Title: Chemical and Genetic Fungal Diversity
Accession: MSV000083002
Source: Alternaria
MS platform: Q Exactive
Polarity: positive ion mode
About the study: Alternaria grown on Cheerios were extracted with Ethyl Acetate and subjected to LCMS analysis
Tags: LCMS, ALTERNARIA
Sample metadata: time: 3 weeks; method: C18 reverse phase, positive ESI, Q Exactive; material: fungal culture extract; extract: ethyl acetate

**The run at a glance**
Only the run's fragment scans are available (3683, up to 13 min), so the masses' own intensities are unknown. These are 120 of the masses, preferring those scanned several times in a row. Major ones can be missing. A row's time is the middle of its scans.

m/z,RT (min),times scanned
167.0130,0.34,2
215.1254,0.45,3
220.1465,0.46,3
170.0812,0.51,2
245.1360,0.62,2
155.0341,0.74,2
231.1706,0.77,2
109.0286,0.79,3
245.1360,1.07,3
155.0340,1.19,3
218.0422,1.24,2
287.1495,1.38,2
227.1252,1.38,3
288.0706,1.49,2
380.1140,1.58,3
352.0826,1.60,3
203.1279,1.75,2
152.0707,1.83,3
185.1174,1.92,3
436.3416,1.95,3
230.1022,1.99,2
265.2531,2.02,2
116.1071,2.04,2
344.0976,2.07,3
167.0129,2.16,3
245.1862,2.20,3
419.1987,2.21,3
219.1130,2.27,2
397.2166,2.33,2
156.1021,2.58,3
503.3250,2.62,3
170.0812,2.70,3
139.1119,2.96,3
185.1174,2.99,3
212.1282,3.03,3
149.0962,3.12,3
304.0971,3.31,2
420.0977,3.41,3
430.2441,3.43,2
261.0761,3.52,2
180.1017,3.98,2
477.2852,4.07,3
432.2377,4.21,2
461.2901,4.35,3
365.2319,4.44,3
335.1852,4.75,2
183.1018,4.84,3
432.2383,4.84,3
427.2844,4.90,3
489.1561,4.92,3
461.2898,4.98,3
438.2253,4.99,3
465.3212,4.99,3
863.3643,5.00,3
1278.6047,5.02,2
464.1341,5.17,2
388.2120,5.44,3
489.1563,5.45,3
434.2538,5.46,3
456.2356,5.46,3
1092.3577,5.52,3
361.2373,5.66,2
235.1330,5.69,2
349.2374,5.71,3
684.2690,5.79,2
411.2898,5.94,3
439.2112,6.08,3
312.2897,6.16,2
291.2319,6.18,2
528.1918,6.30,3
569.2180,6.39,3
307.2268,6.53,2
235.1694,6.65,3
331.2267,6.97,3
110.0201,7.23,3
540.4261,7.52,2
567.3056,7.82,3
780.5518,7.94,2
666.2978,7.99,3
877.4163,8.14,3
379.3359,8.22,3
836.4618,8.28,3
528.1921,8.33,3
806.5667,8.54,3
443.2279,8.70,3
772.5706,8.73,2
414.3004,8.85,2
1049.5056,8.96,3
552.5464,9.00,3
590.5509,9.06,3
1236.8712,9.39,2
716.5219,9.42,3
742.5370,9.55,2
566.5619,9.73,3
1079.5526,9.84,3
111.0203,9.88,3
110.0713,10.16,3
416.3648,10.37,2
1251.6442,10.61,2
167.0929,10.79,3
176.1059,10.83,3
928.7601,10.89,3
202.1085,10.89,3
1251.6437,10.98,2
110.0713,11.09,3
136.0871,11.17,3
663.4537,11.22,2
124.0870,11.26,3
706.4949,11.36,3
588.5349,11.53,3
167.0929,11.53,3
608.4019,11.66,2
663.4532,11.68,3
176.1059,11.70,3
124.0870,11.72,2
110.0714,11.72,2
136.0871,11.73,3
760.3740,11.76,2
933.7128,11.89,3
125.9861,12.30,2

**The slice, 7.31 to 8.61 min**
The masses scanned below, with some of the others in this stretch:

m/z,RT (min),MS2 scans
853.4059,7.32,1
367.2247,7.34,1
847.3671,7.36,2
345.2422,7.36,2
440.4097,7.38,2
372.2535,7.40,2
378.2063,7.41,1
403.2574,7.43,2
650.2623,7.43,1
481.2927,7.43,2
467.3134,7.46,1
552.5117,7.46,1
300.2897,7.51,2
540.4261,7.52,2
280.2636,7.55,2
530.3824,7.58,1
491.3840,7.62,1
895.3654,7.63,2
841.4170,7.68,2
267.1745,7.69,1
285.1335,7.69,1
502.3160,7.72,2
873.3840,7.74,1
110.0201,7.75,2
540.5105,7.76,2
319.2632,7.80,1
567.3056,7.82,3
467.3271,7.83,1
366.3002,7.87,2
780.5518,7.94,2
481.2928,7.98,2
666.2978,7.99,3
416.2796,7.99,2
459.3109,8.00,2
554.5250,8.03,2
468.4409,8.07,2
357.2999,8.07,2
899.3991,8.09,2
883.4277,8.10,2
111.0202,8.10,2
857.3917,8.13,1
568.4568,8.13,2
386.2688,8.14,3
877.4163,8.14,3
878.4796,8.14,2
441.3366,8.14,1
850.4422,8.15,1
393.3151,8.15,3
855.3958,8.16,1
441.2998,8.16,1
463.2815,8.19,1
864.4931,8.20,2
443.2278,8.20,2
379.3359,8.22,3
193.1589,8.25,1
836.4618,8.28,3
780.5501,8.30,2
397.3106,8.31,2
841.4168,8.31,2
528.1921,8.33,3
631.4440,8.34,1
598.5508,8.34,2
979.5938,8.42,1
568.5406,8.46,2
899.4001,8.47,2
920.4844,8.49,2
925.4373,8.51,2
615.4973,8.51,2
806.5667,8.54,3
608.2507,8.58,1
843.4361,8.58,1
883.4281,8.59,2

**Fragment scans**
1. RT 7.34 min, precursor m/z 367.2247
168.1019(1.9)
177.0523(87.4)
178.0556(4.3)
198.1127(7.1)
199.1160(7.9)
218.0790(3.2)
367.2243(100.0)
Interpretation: The ion is C22H32NaO3+. This ion alone may not settle the call. (p = 0.95).
Peak assignments: 367.2243 = C22H32NaO3+ (precursor) | 177.0523 = C8H10NaO3+

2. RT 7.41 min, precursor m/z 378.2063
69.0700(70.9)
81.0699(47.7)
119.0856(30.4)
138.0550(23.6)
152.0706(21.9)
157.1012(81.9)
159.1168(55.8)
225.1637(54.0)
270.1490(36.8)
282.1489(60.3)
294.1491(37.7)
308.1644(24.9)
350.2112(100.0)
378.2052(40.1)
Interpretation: Ion C24H28NO3+; neutral C24H27NO3, RDBE 12; structure open.
Peak assignments: 378.2052 = C24H28NO3+ (precursor) | 350.2112 = C23H28NO2+ loss of CO | 308.1644 = C20H22NO2+ loss of C4H6O | 294.1491 = C19H20NO2+ loss of C5H8O | 282.1489 = C18H20NO2+ loss of C6H8O | 270.1490 = C17H20NO2+ | 225.1637 = C17H21+ | 159.1168 = C12H15+ | 157.1012 = C12H13+ | 152.0706 = C8H10NO2+ | 138.0550 = C7H8NO2+ | 119.0856 = C9H11+ | 81.0699 = C6H9+ | 69.0700 = C5H9+

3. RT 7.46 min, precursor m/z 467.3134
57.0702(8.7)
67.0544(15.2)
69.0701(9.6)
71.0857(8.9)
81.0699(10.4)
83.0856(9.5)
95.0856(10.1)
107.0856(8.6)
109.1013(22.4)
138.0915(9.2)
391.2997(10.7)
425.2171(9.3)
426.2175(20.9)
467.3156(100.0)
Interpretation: The ion is C28H44NaO4+. This ion alone may not settle the call. (p = 0.94).
Peak assignments: 467.3156 = C28H44NaO4+ (precursor) | 391.2997 = C28H39O+ | 109.1013 = C8H13+ | 107.0856 = C8H11+ | 95.0856 = C7H11+ | 83.0856 = C6H11+ | 81.0699 = C6H9+ | 71.0857 = C5H11+ | 69.0701 = C5H9+ | 67.0544 = C5H7+ | 57.0702 = C4H9+

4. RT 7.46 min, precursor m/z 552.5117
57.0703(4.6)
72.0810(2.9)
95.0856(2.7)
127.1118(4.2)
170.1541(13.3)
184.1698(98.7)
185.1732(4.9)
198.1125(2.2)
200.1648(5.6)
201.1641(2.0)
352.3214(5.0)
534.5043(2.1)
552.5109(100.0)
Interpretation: Ion C33H66N3O3+, likely [M+H]+ of C33H65N3O3; structure open. (p = 0.73).
Peak assignments: 552.5109 = C33H66N3O3+ (precursor) | 352.3214 = C22H42NO2+ | 200.1648 = C11H22NO2+ | 184.1698 = C11H22NO+ | 170.1541 = C10H20NO+ | 127.1118 = C8H15O+ | 57.0703 = C4H9+

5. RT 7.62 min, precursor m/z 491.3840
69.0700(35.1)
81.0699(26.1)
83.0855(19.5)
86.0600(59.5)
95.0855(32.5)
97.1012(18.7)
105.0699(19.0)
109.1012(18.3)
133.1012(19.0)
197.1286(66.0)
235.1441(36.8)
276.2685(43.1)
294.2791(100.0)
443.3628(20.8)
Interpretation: The ion is C29H51N2O4+. (p = 0.95).
Peak assignments: 443.3628 = C28H47N2O2+ loss of CH4O2 | 294.2791 = C19H36NO+ | 276.2685 = C19H34N+ | 235.1441 = C13H19N2O2+ | 197.1286 = C10H17N2O2+ | 133.1012 = C10H13+ | 109.1012 = C8H13+ | 105.0699 = C8H9+ | 97.1012 = C7H13+ | 95.0855 = C7H11+ | 86.0600 = C4H8NO+ | 83.0855 = C6H11+ | 81.0699 = C6H9+ | 69.0700 = C5H9+

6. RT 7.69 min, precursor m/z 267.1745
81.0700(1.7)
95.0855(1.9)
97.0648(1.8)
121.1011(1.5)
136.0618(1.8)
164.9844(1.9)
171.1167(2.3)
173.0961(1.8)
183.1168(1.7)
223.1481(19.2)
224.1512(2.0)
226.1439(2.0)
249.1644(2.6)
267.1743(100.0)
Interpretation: The ion is C19H23O+. (p = 0.99).
Peak assignments: 267.1743 = C19H23O+ (precursor) | 249.1644 = C19H21+ loss of H2O | 223.1481 = C17H19+ loss of C2H4O | 183.1168 = C14H15+ loss of C5H8O | 173.0961 = C12H13O+ loss of C7H10 | 171.1167 = C13H15+ loss of C6H8O | 121.1011 = C9H13+ | 97.0648 = C6H9O+ | 95.0855 = C7H11+ | 81.0700 = C6H9+

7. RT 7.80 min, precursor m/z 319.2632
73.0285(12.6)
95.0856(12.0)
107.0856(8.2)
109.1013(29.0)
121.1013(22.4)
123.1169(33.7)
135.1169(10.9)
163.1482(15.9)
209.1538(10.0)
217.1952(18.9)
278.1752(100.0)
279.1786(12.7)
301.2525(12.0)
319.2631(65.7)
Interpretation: The ion is C21H35O2+. (p = 1.00).
Peak assignments: 319.2631 = C21H35O2+ (precursor) | 301.2525 = C21H33O+ loss of H2O | 217.1952 = C16H25+ | 209.1538 = C13H21O2+ | 163.1482 = C12H19+ | 135.1169 = C10H15+ | 123.1169 = C9H15+ | 121.1013 = C9H13+ | 109.1013 = C8H13+ | 107.0856 = C8H11+ | 95.0856 = C7H11+ | 73.0285 = C3H5O2+

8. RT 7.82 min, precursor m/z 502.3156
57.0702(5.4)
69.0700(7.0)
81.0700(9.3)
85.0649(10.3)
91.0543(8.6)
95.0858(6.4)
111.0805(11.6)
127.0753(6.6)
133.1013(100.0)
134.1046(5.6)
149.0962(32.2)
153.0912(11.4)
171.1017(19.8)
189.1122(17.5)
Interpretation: Likely CCCc1ccc(C2OC(C(O)CO)C3OC(c4ccc(CCC)cc4)OC(CCC)C3O2)cc1 (C29H40O6, [M+NH4]+). (p = 0.80).
Structure candidates for C29H40O6 [M+NH4]+, most likely first: CCCc1ccc(C2OC(C(O)CO)C3OC(c4ccc(CCC)cc4)OC(CCC)C3O2)cc1 80% | none of these 20%
Peak assignments: 189.1122 = C9H17O4+ | 171.1017 = C9H15O3+ | 153.0912 = C9H13O2+ | 149.0962 = C10H13O+ | 133.1013 = C10H13+ | 127.0753 = C7H11O2+ | 111.0805 = C7H11O+ | 95.0858 = C7H11+ | 91.0543 = C7H7+ benzyl/tropylium | 85.0649 = C5H9O+ | 81.0700 = C6H9+ | 69.0700 = C5H9+ | 57.0702 = C4H9+

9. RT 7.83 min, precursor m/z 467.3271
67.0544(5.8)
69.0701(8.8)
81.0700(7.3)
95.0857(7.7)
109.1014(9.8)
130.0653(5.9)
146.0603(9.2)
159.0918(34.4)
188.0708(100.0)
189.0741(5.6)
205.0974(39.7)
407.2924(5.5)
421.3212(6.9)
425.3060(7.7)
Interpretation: Ion C29H43N2O3+, likely [M+H]+ of C29H42N2O3; structure open. (p = 0.93). Class: Carboxylic acids and derivatives.
Peak assignments: 425.3060 = C28H41O3+ loss of CH2N2 | 421.3212 = C28H41N2O+ loss of CH2O2 | 205.0974 = C11H13N2O2+ | 188.0708 = C11H10NO2+ | 159.0918 = C10H11N2+ | 146.0603 = C9H8NO+ | 130.0653 = C9H8N+ | 109.1014 = C8H13+ | 95.0857 = C7H11+ | 81.0700 = C6H9+ | 69.0701 = C5H9+ | 67.0544 = C5H7+

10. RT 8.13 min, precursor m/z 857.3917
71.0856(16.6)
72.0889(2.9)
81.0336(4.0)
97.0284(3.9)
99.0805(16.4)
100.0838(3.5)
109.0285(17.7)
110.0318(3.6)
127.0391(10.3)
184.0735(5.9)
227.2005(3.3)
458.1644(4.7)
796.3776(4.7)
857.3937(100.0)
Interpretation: Fragments with one fitting formula: 127.0391 C6H7O3+, 109.0285 C6H5O2+, 99.0805 C6H11O+, 97.0284 C5H5O2+, 81.0336 C5H5O+, 71.0856 C5H11+.

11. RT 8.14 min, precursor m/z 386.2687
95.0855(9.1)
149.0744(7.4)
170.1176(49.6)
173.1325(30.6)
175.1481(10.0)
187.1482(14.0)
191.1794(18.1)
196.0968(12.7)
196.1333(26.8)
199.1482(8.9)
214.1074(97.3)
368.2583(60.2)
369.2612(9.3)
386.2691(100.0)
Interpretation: Ion C24H36NO3+, likely [M+H]+ of C24H35NO3; structure open. (p = 0.91).
Peak assignments: 386.2691 = C24H36NO3+ (precursor) | 368.2583 = C24H34NO2+ loss of H2O | 199.1482 = C15H19+ | 196.1333 = C11H18NO2+ | 196.0968 = C10H14NO3+ | 191.1794 = C14H23+ | 187.1482 = C14H19+ | 175.1481 = C13H19+ | 173.1325 = C13H17+ | 170.1176 = C9H16NO2+ | 95.0855 = C7H11+

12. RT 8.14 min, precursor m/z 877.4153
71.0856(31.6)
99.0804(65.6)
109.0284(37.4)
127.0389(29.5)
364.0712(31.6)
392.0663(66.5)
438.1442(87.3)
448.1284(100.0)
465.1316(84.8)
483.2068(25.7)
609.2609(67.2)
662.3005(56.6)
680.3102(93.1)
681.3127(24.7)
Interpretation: Fragments with one fitting formula: 127.0389 C6H7O3+, 109.0284 C6H5O2+, 99.0804 C6H11O+, 71.0856 C5H11+.

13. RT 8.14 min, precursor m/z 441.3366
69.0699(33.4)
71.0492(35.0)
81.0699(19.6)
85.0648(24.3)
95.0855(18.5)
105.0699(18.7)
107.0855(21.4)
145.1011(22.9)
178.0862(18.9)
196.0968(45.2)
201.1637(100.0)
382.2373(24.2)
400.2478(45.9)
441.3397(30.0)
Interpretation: Ion C29H45O3+, likely [M+H]+ of C29H44O3; structure open. (p = 0.76). Class: Prenol lipids. This scan alone may not settle the call.
Structure candidates for C29H44O3 [M+H]+, most likely first: Vatiquinone, CC(C)=CCCC(C)=CCCC(C)=CCCC(C)(O)CCC1=C(C)C(=O)C(C)=C(C)C1=O 38% | 13'-hydroxy-alpha-tocotrienol, CC(=CCCC(C)=CCCC(C)=CCCC1(C)CCc2c(C)c(O)c(C)c(C)c2O1)CO 6% | CC(C)=CCCC(C)=CCCC(C)=CCCC1(C)CCc2c(CO)c(O)c(C)c(C)c2O1 5% | none of these 51%
Peak assignments: 441.3397 = C29H45O3+ (precursor) | 201.1637 = C15H21+ | 145.1011 = C11H13+ | 107.0855 = C8H11+ | 105.0699 = C8H9+ | 95.0855 = C7H11+ | 85.0648 = C5H9O+ | 81.0699 = C6H9+ | 71.0492 = C4H7O+ | 69.0699 = C5H9+

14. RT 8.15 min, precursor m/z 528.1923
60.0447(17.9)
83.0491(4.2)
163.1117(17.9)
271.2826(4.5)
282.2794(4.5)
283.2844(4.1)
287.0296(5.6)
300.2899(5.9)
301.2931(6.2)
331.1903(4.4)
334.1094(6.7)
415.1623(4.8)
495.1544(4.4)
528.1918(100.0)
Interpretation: [M+Na]+ of C29H24FN7O; best candidate, uncertain: Adavivint, CC(C)CC(=O)Nc1cncc(-c2ccc3[nH]nc(-c4nc5c(-c6cccc(F)c6)cncc5[nH]4)c3c2)c1. This scan alone may not settle the call. (p = 0.52).
Structure candidates for C29H24FN7O [M+Na]+, most likely first: Adavivint, CC(C)CC(=O)Nc1cncc(-c2ccc3[nH]nc(-c4nc5c(-c6cccc(F)c6)cncc5[nH]4)c3c2)c1 52% | none of these 48%
Peak assignments: 528.1918 = C29H24FN7NaO+ (precursor) | 163.1117 = C11H15O+ | 83.0491 = C5H7O+ | 60.0447 = C2H6NO+

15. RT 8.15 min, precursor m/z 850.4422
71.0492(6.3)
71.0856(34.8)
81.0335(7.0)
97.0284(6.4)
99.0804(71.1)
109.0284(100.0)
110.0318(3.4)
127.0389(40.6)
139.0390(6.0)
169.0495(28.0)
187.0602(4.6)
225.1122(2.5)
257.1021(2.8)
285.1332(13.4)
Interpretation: Tentative composition C40H68NO18+. (p = 0.58).
Peak assignments: 285.1332 = C14H21O6+ | 187.0602 = C8H11O5+ | 169.0495 = C8H9O4+ | 139.0390 = C7H7O3+ | 127.0389 = C6H7O3+ | 109.0284 = C6H5O2+ | 99.0804 = C6H11O+ | 97.0284 = C5H5O2+ | 81.0335 = C5H5O+ | 71.0856 = C5H11+ | 71.0492 = C4H7O+

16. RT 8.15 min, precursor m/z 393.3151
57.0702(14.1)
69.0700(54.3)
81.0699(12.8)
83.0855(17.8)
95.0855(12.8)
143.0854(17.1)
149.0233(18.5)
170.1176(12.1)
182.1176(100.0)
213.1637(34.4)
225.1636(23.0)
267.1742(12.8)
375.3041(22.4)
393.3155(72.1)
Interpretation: Neutral losses: H2O to 375.3041. Fragments with one fitting formula: 170.1176 C9H16NO2+, 143.0854 C11H11+, 95.0855 C7H11+, 83.0855 C6H11+, 81.0699 C6H9+, 69.0700 C5H9+, 57.0702 C4H9+.

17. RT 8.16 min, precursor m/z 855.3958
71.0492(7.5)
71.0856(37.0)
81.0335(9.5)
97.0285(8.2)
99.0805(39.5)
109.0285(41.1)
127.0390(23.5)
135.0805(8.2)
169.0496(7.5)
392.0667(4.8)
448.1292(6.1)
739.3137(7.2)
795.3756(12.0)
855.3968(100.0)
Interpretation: Neutral losses: C2H4O2 to 795.3756. Fragments with one fitting formula: 169.0496 C8H9O4+, 135.0805 C9H11O+, 127.0390 C6H7O3+, 109.0285 C6H5O2+, 99.0805 C6H11O+, 97.0285 C5H5O2+, 81.0335 C5H5O+, 71.0856 C5H11+, 71.0492 C4H7O+.

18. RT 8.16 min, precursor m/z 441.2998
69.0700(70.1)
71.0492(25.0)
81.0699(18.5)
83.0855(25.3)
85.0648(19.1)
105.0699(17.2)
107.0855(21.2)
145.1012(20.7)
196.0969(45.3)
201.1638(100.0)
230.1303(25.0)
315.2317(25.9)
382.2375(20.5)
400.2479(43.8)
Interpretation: Ion C28H41O4+, likely [M+H]+ of C28H40O4; structure open. (p = 0.83).
Peak assignments: 315.2317 = C21H31O2+ | 230.1303 = C15H18O2+• | 201.1638 = C15H21+ | 145.1012 = C11H13+ | 107.0855 = C8H11+ | 105.0699 = C8H9+ | 85.0648 = C5H9O+ | 83.0855 = C6H11+ | 81.0699 = C6H9+ | 71.0492 = C4H7O+ | 69.0700 = C5H9+

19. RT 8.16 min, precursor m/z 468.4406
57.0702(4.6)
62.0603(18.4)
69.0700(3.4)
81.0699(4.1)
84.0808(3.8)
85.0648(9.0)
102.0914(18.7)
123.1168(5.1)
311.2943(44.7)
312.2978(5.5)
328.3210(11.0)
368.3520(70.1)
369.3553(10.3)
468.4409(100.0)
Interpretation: Ion C29H58NO3+, likely [M+H]+ of C29H57NO3; structure open. (p = 0.95).
Structure candidates for C29H57NO3 [M+H]+, most likely first: CCCCCCCCCCCCCCCCCC(=O)OCCN1C(C)(C)CC(O)CC1(C)C 49% | none of these 51%
Peak assignments: 468.4409 = C29H58NO3+ (precursor) | 368.3520 = C23H46NO2+ | 328.3210 = C20H42NO2+ | 311.2943 = C20H39O2+ | 123.1168 = C9H15+ | 102.0914 = C5H12NO+ | 85.0648 = C5H9O+ | 84.0808 = C5H10N+ | 81.0699 = C6H9+ | 69.0700 = C5H9+ | 62.0603 = C2H8NO+ | 57.0702 = C4H9+

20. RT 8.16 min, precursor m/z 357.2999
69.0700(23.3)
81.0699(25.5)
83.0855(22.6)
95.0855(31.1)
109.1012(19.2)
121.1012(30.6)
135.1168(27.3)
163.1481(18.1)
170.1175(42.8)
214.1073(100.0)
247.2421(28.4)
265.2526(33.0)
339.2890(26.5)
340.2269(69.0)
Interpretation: The ion is C21H41O4+. (p = 1.00). Class: Glycerolipids.
Peak assignments: 339.2890 = C21H39O3+ loss of H2O | 265.2526 = C18H33O+ loss of C3H8O3 | 247.2421 = C18H31+ | 163.1481 = C12H19+ | 135.1168 = C10H15+ | 121.1012 = C9H13+ | 109.1012 = C8H13+ | 95.0855 = C7H11+ | 83.0855 = C6H11+ | 81.0699 = C6H9+ | 69.0700 = C5H9+

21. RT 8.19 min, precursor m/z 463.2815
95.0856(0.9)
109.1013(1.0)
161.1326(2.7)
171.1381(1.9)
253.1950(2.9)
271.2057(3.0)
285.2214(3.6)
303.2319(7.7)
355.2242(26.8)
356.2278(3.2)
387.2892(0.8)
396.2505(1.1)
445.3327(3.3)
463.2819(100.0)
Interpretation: Ion C28H40NaO4+, likely [M+Na]+ of C28H40O4; structure open. (p = 0.80).
Structure candidates for C28H40O4 [M+Na]+, most likely first: Jiangxienone, CC(C)C(C)C=CC(C)C1CCC2C(=CC(=O)OC3(C)CCC=CC3=O)C(=O)CCC21C 43% | none of these 57%
Peak assignments: 463.2819 = C28H40NaO4+ (precursor) | 355.2242 = C21H32NaO3+ | 303.2319 = C20H31O2+ | 285.2214 = C20H29O+ | 271.2057 = C19H27O+ | 253.1950 = C19H25+ | 171.1381 = C10H19O2+ | 161.1326 = C12H17+

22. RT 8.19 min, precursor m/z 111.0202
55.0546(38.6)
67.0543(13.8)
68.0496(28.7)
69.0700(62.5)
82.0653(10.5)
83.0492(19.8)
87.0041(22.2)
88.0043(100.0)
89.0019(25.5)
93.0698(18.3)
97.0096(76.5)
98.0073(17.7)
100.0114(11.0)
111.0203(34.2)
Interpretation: No annotation.

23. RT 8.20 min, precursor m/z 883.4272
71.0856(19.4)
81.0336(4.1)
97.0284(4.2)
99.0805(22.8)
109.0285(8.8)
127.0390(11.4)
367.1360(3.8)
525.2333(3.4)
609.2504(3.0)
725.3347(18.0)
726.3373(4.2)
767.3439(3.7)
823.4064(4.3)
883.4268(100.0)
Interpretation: Ion C42H68NaO18+, likely [M+Na]+ of C42H68O18; structure open. This scan alone may not settle the call. (p = 0.72).
Peak assignments: 883.4268 = C42H68NaO18+ (precursor) | 823.4064 = C40H64NaO16+ loss of C2H4O2 | 767.3439 = C36H56NaO16+ | 725.3347 = C34H54NaO15+ | 609.2504 = C28H42NaO13+ | 525.2333 = C26H37O11+ | 367.1360 = C16H24NaO8+ | 127.0390 = C6H7O3+ | 109.0285 = C6H5O2+ | 99.0805 = C6H11O+ | 97.0284 = C5H5O2+ | 81.0336 = C5H5O+ | 71.0856 = C5H11+

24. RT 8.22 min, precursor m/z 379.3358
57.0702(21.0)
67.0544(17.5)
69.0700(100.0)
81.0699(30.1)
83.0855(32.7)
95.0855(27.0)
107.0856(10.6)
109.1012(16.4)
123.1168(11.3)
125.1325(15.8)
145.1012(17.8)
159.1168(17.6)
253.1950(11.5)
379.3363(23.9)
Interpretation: Tentative composition C28H43+. (p = 0.81). Class: Steroids and steroid derivatives.
Peak assignments: 379.3363 = C28H43+ (precursor) | 253.1950 = C19H25+ | 159.1168 = C12H15+ | 145.1012 = C11H13+ | 125.1325 = C9H17+ | 123.1168 = C9H15+ | 109.1012 = C8H13+ | 107.0856 = C8H11+ | 95.0855 = C7H11+ | 83.0855 = C6H11+ | 81.0699 = C6H9+ | 69.0700 = C5H9+ | 67.0544 = C5H7+ | 57.0702 = C4H9+

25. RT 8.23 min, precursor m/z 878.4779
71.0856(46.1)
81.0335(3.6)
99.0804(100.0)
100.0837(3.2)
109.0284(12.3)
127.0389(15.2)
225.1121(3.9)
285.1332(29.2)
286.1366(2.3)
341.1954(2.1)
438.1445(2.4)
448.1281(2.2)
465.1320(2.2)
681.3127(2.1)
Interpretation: Tentative composition C42H72NO18+. (p = 0.57).
Peak assignments: 285.1332 = C14H21O6+ | 127.0389 = C6H7O3+ | 109.0284 = C6H5O2+ | 99.0804 = C6H11O+ | 71.0856 = C5H11+

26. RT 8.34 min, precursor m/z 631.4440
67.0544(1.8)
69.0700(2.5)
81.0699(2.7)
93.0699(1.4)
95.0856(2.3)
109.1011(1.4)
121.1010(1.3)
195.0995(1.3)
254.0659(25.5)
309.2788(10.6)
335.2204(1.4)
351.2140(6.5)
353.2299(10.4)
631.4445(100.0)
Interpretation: Fragments with one fitting formula: 121.1010 C9H13+, 109.1011 C8H13+, 95.0856 C7H11+, 93.0699 C7H9+, 81.0699 C6H9+, 69.0700 C5H9+, 67.0544 C5H7+.

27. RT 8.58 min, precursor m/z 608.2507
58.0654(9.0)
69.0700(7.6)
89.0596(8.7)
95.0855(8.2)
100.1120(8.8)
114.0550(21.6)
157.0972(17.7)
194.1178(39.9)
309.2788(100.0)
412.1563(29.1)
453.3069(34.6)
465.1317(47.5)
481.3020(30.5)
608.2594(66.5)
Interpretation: Fragments with one fitting formula: 157.0972 C7H13N2O2+, 114.0550 C5H8NO2+, 100.1120 C6H14N+, 95.0855 C7H11+, 89.0596 C4H9O2+, 69.0700 C5H9+, 58.0654 C3H8N+.

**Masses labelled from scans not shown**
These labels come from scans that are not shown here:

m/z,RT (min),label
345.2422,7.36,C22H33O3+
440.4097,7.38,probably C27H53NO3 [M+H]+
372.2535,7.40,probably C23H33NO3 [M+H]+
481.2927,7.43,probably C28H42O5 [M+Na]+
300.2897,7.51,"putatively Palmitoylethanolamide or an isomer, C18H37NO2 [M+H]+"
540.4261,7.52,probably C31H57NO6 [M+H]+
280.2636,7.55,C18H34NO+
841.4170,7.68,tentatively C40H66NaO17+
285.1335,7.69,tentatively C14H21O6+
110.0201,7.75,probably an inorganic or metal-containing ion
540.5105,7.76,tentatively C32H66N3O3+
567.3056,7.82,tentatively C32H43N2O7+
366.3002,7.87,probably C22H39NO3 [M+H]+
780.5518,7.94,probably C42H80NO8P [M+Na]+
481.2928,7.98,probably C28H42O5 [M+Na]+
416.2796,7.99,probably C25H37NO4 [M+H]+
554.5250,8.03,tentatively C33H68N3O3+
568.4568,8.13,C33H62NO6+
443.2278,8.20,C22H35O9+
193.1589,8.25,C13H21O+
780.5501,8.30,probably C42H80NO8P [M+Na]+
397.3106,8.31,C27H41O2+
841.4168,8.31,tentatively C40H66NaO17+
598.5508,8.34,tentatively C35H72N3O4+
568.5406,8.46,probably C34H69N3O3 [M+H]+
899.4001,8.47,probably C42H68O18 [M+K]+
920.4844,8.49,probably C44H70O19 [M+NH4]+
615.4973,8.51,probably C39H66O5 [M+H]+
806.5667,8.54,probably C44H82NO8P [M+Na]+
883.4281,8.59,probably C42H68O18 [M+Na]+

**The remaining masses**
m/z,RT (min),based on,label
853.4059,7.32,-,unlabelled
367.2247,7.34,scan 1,probably C22H32NaO3+
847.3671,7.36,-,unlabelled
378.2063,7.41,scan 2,C24H28NO3+
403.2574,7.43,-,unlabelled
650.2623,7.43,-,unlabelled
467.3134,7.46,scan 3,probably C28H44NaO4+
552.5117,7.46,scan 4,probably C33H65N3O3 [M+H]+
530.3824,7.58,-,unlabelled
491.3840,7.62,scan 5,C29H51N2O4+
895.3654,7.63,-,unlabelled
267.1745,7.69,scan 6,C19H23O+
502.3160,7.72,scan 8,"likely CCCc1ccc(C2OC(C(O)CO)C3OC(c4ccc(CCC)cc4)OC(CCC)C3O2)cc1, C29H40O6 [M+NH4]+"
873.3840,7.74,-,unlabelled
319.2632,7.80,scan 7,C21H35O2+
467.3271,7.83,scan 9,probably C29H42N2O3 [M+H]+
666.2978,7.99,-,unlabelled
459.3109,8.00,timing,probably [M+H]+ of the molecule that gives 481.2928 (C28H42O5)
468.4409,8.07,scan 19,probably C29H57NO3 [M+H]+
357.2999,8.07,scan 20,C21H41O4+
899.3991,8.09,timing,probably [M+K]+ of the molecule that gives 883.4277 (C42H68O18)
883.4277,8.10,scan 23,probably C42H68O18 [M+Na]+
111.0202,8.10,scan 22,unlabelled
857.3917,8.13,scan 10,unlabelled
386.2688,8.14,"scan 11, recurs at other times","probably C24H35NO3 [M+H]+ (perhaps background, or a peak's tail)"
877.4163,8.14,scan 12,unlabelled
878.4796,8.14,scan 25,tentatively C42H72NO18+
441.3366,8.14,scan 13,probably C29H44O3 [M+H]+
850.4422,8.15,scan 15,tentatively C40H68NO18+
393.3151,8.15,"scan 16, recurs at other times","unlabelled (perhaps background, or a peak's tail)"
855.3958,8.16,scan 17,unlabelled
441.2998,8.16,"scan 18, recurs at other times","probably C28H40O4 [M+H]+ (perhaps background, or a peak's tail)"
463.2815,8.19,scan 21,probably C28H40O4 [M+Na]+
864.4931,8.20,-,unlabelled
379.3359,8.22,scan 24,tentatively C28H43+
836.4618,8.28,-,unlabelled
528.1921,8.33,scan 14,"tentatively Adavivint, C29H24FN7O [M+Na]+"
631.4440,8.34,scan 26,unlabelled
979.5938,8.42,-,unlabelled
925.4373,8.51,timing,probably [M+Na]+ of the molecule that gives 920.4844 (C44H70O19)
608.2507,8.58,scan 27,unlabelled
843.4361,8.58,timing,probably [M+H-H2O]+ of the molecule that gives 883.4281 (C42H68O18)

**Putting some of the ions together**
- At 7.98 min, 2 masses probably come from one molecule, C28H42O5: 481.2928 [M+Na]+ and 459.3109 [M+H]+.
- At 8.10 min, 2 masses probably come from one molecule, C42H68O18: 883.4277 [M+Na]+ and 899.3991 [M+K]+.
- At 8.49 min, 2 masses probably come from one molecule, C44H70O19: 920.4844 [M+NH4]+ and 925.4373 [M+Na]+.
- At 8.59 min, 2 masses probably come from one molecule, C42H68O18: 883.4281 [M+Na]+ and 843.4361 [M+H-H2O]+.